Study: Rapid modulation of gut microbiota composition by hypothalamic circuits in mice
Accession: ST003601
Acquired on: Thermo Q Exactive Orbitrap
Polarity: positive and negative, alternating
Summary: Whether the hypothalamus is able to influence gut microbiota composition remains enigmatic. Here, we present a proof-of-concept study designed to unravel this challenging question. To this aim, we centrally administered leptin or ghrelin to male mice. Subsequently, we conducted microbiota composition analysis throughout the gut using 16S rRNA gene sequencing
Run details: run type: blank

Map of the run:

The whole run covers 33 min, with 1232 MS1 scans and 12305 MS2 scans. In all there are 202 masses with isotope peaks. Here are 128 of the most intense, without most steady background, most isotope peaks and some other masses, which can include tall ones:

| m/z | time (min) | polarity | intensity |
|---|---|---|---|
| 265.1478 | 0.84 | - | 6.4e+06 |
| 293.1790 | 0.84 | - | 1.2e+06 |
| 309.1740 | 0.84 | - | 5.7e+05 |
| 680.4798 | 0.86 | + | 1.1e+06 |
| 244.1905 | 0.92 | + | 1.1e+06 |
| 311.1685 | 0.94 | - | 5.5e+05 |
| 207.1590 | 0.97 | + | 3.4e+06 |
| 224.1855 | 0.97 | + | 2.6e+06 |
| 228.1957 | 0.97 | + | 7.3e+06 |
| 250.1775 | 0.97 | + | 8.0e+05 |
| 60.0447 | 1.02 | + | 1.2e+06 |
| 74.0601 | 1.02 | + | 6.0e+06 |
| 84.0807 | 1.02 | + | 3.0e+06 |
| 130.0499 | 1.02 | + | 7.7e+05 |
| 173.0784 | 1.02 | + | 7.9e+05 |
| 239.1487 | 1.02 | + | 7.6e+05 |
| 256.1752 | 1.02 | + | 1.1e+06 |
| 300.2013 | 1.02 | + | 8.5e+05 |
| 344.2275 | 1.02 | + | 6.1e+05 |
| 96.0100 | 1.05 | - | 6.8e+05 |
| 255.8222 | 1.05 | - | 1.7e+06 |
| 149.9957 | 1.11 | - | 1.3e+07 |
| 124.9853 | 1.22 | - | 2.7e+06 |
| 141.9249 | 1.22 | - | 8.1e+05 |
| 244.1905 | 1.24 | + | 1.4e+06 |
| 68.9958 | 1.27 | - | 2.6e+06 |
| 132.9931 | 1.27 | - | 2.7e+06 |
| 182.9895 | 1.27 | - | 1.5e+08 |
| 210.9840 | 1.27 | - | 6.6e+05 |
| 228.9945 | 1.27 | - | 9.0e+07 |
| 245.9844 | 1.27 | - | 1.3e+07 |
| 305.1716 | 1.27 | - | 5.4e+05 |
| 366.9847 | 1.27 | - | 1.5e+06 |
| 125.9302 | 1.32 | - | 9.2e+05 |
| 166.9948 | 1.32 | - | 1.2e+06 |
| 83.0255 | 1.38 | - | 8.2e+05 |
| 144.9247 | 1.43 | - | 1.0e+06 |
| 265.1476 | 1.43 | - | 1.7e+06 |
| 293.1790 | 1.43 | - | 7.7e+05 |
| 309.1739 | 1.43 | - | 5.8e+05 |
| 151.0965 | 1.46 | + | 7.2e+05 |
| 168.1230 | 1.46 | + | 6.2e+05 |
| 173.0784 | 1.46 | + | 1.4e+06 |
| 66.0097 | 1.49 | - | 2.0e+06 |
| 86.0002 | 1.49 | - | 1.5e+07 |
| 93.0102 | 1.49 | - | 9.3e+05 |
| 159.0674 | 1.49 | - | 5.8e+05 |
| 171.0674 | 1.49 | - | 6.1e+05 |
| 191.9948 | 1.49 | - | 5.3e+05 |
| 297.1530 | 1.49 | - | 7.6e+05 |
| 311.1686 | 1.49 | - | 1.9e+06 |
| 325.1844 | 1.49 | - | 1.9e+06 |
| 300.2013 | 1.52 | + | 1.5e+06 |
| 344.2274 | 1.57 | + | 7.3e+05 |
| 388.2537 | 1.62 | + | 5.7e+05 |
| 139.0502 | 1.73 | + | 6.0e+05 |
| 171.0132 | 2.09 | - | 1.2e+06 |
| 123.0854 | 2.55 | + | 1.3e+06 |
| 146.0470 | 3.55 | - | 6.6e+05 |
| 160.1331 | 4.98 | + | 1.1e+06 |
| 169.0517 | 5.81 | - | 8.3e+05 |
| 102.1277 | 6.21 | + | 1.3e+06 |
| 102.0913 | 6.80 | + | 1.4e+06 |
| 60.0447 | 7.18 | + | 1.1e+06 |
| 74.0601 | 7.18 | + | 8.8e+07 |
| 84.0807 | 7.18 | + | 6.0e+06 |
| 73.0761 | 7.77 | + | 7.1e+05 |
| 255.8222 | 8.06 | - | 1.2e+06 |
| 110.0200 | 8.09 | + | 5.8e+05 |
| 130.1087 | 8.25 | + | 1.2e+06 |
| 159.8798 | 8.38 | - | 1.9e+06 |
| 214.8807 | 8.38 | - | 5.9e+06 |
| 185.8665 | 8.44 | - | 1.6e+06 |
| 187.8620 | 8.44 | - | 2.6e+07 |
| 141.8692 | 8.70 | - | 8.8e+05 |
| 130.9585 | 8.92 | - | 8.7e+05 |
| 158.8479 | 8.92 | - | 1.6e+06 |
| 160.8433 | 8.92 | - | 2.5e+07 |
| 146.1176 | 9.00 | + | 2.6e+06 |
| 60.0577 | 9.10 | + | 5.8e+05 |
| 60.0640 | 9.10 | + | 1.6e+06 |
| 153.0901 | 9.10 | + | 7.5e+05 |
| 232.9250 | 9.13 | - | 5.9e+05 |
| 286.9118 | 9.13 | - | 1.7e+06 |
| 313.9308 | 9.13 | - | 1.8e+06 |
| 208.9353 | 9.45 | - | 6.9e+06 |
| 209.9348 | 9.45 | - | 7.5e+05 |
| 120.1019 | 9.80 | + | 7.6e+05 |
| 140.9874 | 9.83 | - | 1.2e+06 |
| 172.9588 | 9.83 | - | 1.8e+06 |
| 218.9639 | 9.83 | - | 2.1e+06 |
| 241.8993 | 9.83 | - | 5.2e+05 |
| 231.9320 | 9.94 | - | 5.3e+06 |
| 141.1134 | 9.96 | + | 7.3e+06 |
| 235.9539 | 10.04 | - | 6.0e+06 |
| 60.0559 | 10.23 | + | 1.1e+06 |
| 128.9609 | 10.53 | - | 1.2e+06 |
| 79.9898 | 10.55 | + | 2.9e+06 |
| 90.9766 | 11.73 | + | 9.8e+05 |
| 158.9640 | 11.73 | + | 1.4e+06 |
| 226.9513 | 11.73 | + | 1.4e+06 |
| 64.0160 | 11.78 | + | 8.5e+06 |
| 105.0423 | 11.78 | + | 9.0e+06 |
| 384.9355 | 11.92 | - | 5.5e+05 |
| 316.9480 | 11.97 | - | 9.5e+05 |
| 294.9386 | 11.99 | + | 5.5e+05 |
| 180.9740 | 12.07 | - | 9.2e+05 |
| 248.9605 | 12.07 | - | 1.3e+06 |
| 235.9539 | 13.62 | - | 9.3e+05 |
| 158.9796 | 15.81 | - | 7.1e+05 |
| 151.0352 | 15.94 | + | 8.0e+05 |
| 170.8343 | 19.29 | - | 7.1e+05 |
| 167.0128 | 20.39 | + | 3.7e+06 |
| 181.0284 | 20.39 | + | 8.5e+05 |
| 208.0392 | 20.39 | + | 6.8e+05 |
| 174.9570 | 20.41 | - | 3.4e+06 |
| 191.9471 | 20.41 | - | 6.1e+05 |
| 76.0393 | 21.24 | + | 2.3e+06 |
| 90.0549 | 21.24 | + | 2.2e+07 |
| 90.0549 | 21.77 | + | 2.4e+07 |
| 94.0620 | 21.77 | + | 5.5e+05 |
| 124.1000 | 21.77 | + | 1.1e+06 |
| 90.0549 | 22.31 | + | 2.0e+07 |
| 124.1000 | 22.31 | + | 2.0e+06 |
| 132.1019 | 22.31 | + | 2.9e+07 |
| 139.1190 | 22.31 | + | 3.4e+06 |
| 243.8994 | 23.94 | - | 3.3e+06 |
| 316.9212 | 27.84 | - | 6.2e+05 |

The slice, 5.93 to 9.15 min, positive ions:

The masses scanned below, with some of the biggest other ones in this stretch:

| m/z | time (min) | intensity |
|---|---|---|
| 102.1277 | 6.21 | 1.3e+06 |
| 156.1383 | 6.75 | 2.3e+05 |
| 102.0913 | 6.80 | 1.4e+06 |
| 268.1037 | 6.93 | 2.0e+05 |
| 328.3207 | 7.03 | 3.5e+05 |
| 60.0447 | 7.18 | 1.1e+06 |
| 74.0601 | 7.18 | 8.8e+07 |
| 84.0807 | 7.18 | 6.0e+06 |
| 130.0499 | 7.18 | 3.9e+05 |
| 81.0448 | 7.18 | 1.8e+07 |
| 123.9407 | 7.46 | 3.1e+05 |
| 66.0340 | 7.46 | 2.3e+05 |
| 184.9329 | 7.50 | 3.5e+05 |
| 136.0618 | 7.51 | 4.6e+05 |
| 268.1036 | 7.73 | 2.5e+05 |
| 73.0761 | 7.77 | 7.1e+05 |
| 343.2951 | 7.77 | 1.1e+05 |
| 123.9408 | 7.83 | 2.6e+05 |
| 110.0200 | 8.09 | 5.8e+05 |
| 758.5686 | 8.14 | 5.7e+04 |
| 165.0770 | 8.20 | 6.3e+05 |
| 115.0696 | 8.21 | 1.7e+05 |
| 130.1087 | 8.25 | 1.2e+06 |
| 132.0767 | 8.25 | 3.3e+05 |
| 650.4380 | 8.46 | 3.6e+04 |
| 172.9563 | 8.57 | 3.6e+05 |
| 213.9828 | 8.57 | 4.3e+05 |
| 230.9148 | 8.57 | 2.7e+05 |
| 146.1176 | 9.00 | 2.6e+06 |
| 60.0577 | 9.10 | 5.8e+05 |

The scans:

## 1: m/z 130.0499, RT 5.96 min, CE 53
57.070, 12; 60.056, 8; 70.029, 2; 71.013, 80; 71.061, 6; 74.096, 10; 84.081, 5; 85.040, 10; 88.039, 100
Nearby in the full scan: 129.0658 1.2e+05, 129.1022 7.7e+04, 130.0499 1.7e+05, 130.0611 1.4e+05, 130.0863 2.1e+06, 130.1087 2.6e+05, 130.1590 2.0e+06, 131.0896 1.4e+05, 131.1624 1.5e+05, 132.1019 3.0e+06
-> Likely formula C5H7NO3 ([M+H]+, ion C5H8NO3+). The spectrum may be mixed.
Annotated peaks: 71.013 C3H3O2+ (loss of C2H5NO); 88.039 C3H6NO2+ (loss of C2H2O)

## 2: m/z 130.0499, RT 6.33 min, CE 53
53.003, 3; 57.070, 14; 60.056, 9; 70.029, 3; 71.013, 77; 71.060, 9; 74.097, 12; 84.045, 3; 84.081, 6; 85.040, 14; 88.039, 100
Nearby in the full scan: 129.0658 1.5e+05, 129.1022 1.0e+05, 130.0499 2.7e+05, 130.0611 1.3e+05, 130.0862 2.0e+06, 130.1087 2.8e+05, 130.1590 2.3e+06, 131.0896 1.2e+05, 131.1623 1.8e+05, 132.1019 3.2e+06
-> Likely formula C5H7NO3 ([M+H]+, ion C5H8NO3+). The spectrum may be mixed.
Annotated peaks: 71.013 C3H3O2+ (loss of C2H5NO); 88.039 C3H6NO2+ (loss of C2H2O)

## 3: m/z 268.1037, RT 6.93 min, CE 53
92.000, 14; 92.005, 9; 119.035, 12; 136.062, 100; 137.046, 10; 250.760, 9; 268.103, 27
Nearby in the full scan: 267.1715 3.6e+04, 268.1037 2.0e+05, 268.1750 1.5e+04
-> [M+H]+ of C10H13N5O4, probably Adenosine, Nc1ncnc2c1ncn2C1OC(CO)C(O)C1O. Class: Purine nucleosides.
Chance of each structure for C10H13N5O4 [M+H]+: Adenosine, Nc1ncnc2c1ncn2C1OC(CO)C(O)C1O (0.83); not listed (0.17)
Annotated peaks: 92.000 C4N2O+•; 136.062 C5H6N5+ protonated adenine; 137.046 C5H5N4O+ (loss of C5H9NO3); 268.103 precursor

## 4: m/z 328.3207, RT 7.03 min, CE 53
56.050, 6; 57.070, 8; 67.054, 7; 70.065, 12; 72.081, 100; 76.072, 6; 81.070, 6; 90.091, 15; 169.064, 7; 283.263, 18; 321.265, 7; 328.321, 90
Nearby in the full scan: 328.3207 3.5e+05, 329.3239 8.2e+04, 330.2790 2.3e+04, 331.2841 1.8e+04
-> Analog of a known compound (CCCCCCCCCCCCCCCC(=O)NC(C(=O)O)C(C)C); mass difference -27.9949, -CO. Formula C20H41NO2, [M+H]+. The formula is firmer than the structure.
Annotated peaks: 57.070 C4H9+; 67.054 C5H7+; 70.065 C4H8N+; 72.081 C4H10N+; 81.070 C6H9+; 90.091 C4H12NO+; 328.321 precursor

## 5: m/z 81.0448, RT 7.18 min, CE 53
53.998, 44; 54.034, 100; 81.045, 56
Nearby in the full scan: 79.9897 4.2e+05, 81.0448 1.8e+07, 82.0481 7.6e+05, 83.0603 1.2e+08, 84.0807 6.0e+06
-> Likely formula C4H4N2 ([M+H]+, ion C4H5N2+).
Annotated peaks: 54.034 C3H4N+ (loss of HCN); 81.045 precursor

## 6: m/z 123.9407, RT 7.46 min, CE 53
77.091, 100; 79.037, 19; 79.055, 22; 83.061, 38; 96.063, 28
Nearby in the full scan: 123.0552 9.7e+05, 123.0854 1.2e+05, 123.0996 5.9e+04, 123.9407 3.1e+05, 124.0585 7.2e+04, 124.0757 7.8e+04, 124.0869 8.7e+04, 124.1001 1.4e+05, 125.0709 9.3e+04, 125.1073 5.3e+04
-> No formula scored well. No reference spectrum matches. The spectrum may be mixed.

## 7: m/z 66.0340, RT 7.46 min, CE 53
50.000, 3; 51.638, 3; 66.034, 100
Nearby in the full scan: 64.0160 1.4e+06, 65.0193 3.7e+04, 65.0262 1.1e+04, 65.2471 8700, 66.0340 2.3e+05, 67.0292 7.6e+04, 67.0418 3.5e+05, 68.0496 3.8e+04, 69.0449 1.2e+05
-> The ion is C4H4N+. May be an in-source fragment.

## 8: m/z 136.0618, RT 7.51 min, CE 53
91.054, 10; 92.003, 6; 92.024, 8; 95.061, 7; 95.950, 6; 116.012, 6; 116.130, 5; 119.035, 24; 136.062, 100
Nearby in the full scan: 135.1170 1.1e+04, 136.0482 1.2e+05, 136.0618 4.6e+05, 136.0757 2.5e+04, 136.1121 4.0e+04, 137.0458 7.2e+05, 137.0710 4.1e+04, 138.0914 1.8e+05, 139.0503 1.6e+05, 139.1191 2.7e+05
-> The ion is C5H6N5+.

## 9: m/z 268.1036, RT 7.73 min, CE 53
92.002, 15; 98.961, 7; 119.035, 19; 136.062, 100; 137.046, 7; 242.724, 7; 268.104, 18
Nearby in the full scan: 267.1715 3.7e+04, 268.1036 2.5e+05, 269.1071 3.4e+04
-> [M+H]+ of C10H13N5O4, probably Adenosine, Nc1ncnc2c1ncn2C1OC(CO)C(O)C1O. Class: Purine nucleosides.
Chance of each structure for C10H13N5O4 [M+H]+: Adenosine, Nc1ncnc2c1ncn2C1OC(CO)C(O)C1O (0.83); not listed (0.17)
Annotated peaks: 119.035 C5H3N4+ (loss of C5H11NO4); 136.062 C5H6N5+ protonated adenine; 137.046 C5H5N4O+ (loss of C5H9NO3); 268.104 precursor

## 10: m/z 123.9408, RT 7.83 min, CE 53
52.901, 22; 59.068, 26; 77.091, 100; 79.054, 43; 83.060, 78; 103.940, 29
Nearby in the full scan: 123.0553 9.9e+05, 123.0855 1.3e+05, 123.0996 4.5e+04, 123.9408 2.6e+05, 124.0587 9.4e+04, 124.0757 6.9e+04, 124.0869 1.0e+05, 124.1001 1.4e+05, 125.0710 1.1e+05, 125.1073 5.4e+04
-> No formula scored well. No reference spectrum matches. The spectrum may be mixed.

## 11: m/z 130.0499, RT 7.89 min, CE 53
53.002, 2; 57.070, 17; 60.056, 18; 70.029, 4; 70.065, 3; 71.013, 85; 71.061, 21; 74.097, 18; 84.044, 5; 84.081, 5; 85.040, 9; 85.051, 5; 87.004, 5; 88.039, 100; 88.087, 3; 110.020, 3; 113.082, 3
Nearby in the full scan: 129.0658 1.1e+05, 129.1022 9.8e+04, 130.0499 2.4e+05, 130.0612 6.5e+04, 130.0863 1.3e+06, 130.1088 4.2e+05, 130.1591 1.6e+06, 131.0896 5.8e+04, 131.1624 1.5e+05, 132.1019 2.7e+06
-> Likely formula C5H7NO3 ([M+H]+, ion C5H8NO3+). The spectrum may be mixed.
Annotated peaks: 71.013 C3H3O2+ (loss of C2H5NO); 84.044 C4H6NO+ (loss of CH2O2); 88.039 C3H6NO2+ (loss of C2H2O)

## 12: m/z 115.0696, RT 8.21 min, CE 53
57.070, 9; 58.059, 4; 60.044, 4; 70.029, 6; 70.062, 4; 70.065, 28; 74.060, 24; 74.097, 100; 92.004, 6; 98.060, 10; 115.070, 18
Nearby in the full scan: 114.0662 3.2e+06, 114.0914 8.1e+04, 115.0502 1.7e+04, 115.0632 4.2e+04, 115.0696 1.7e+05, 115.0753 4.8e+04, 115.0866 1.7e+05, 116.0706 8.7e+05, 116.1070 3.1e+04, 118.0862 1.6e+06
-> No formula scored well. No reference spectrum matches. The spectrum may be mixed.

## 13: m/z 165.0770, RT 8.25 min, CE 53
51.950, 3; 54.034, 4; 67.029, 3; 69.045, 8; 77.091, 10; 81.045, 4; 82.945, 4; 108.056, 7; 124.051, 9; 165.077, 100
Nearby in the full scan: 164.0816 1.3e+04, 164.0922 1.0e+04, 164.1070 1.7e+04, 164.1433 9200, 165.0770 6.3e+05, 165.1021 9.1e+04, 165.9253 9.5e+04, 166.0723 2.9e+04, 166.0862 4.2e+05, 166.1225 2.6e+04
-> The ion is C7H9N4O+. Class: Imidazopyrimidines.
Annotated peaks: 54.034 C3H4N+ (loss of C4H5N3O); 67.029 C3H3N2+ (loss of C4H6N2O); 69.045 C3H5N2+ (loss of C4H4N2O); 81.045 C4H5N2+ (loss of C3H4N2O); 108.056 C5H6N3+ (loss of C2H3NO); 124.051 C5H6N3O+ (loss of C2H3N); 165.077 precursor

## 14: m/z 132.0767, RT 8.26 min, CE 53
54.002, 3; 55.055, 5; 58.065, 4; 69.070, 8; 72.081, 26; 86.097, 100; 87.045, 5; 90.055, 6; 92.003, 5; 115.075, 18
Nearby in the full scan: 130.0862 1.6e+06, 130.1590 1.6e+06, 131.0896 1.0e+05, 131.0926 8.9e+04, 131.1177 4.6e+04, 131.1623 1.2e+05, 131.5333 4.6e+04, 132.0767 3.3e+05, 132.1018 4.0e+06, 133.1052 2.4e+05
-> The ion is C4H10N3O2+. Much of the strong signal is not assigned to this ion. The spectrum may be mixed.

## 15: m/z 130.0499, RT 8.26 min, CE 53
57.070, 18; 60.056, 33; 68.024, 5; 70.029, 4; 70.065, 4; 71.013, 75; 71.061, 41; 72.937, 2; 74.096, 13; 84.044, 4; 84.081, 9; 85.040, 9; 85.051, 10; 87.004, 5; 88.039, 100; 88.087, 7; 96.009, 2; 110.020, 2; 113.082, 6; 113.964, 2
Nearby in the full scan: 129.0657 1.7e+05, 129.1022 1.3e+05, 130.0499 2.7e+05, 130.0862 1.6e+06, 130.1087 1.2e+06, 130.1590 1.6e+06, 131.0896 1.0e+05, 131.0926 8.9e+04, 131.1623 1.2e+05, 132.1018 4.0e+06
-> Ion formula probably C5H8NO3+. The call may need more than this one scan. The spectrum may be mixed.
Annotated peaks: 71.013 C3H3O2+ (loss of C2H5NO); 88.039 C3H6NO2+ (loss of C2H2O)

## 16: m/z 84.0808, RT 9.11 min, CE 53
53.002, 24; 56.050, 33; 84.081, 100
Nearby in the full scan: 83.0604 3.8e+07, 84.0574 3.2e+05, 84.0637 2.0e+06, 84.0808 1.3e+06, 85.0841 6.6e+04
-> The ion is C5H10N+.
Chance of each structure for C5H11NO [M+H-H2O]+: Isovaleramide, CC(C)CC(N)=O (0.20); N-Butylformamide, CCCCNC=O (0.05); not listed (0.75)
Annotated peaks: 56.050 C3H6N+ (loss of C2H4); 84.081 precursor

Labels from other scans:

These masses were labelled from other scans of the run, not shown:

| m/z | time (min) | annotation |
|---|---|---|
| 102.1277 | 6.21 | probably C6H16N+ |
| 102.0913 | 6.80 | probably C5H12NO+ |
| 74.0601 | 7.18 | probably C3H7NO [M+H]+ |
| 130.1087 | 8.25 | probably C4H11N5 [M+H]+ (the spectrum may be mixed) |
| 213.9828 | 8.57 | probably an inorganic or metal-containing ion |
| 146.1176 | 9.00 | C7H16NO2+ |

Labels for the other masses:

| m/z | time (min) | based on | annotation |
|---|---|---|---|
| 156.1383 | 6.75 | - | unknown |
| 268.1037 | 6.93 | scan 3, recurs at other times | likely Adenosine, C10H13N5O4 [M+H]+ (perhaps background, or a peak's tail) |
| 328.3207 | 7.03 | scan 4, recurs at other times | probably C20H41NO2 [M+H]+ (perhaps background, or a peak's tail) |
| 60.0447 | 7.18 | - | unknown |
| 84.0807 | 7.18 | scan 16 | C5H10N+ |
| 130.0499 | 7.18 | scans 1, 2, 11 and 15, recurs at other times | probably C5H7NO3 [M+H]+ (the spectrum may be mixed) (perhaps background, or a peak's tail) |
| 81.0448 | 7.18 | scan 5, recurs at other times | probably C4H4N2 [M+H]+ (perhaps background, or a peak's tail) |
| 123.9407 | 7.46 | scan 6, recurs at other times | unknown (perhaps background, or a peak's tail) |
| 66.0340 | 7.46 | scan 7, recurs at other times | probably C4H4N+ (perhaps background, or a peak's tail) |
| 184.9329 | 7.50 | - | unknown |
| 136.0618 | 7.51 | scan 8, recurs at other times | probably C5H6N5+ (perhaps background, or a peak's tail) |
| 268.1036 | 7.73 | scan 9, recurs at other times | likely Adenosine, C10H13N5O4 [M+H]+ (perhaps background, or a peak's tail) |
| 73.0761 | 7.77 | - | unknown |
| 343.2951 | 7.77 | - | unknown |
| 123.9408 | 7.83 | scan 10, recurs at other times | unknown (perhaps background, or a peak's tail) |
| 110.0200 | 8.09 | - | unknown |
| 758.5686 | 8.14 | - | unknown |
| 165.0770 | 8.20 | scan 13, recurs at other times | C7H9N4O+ (perhaps background, or a peak's tail) |
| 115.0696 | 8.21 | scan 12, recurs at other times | unknown (perhaps background, or a peak's tail) |
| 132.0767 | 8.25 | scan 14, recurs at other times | probably C4H10N3O2+ (the spectrum may be mixed) (perhaps background, or a peak's tail) |
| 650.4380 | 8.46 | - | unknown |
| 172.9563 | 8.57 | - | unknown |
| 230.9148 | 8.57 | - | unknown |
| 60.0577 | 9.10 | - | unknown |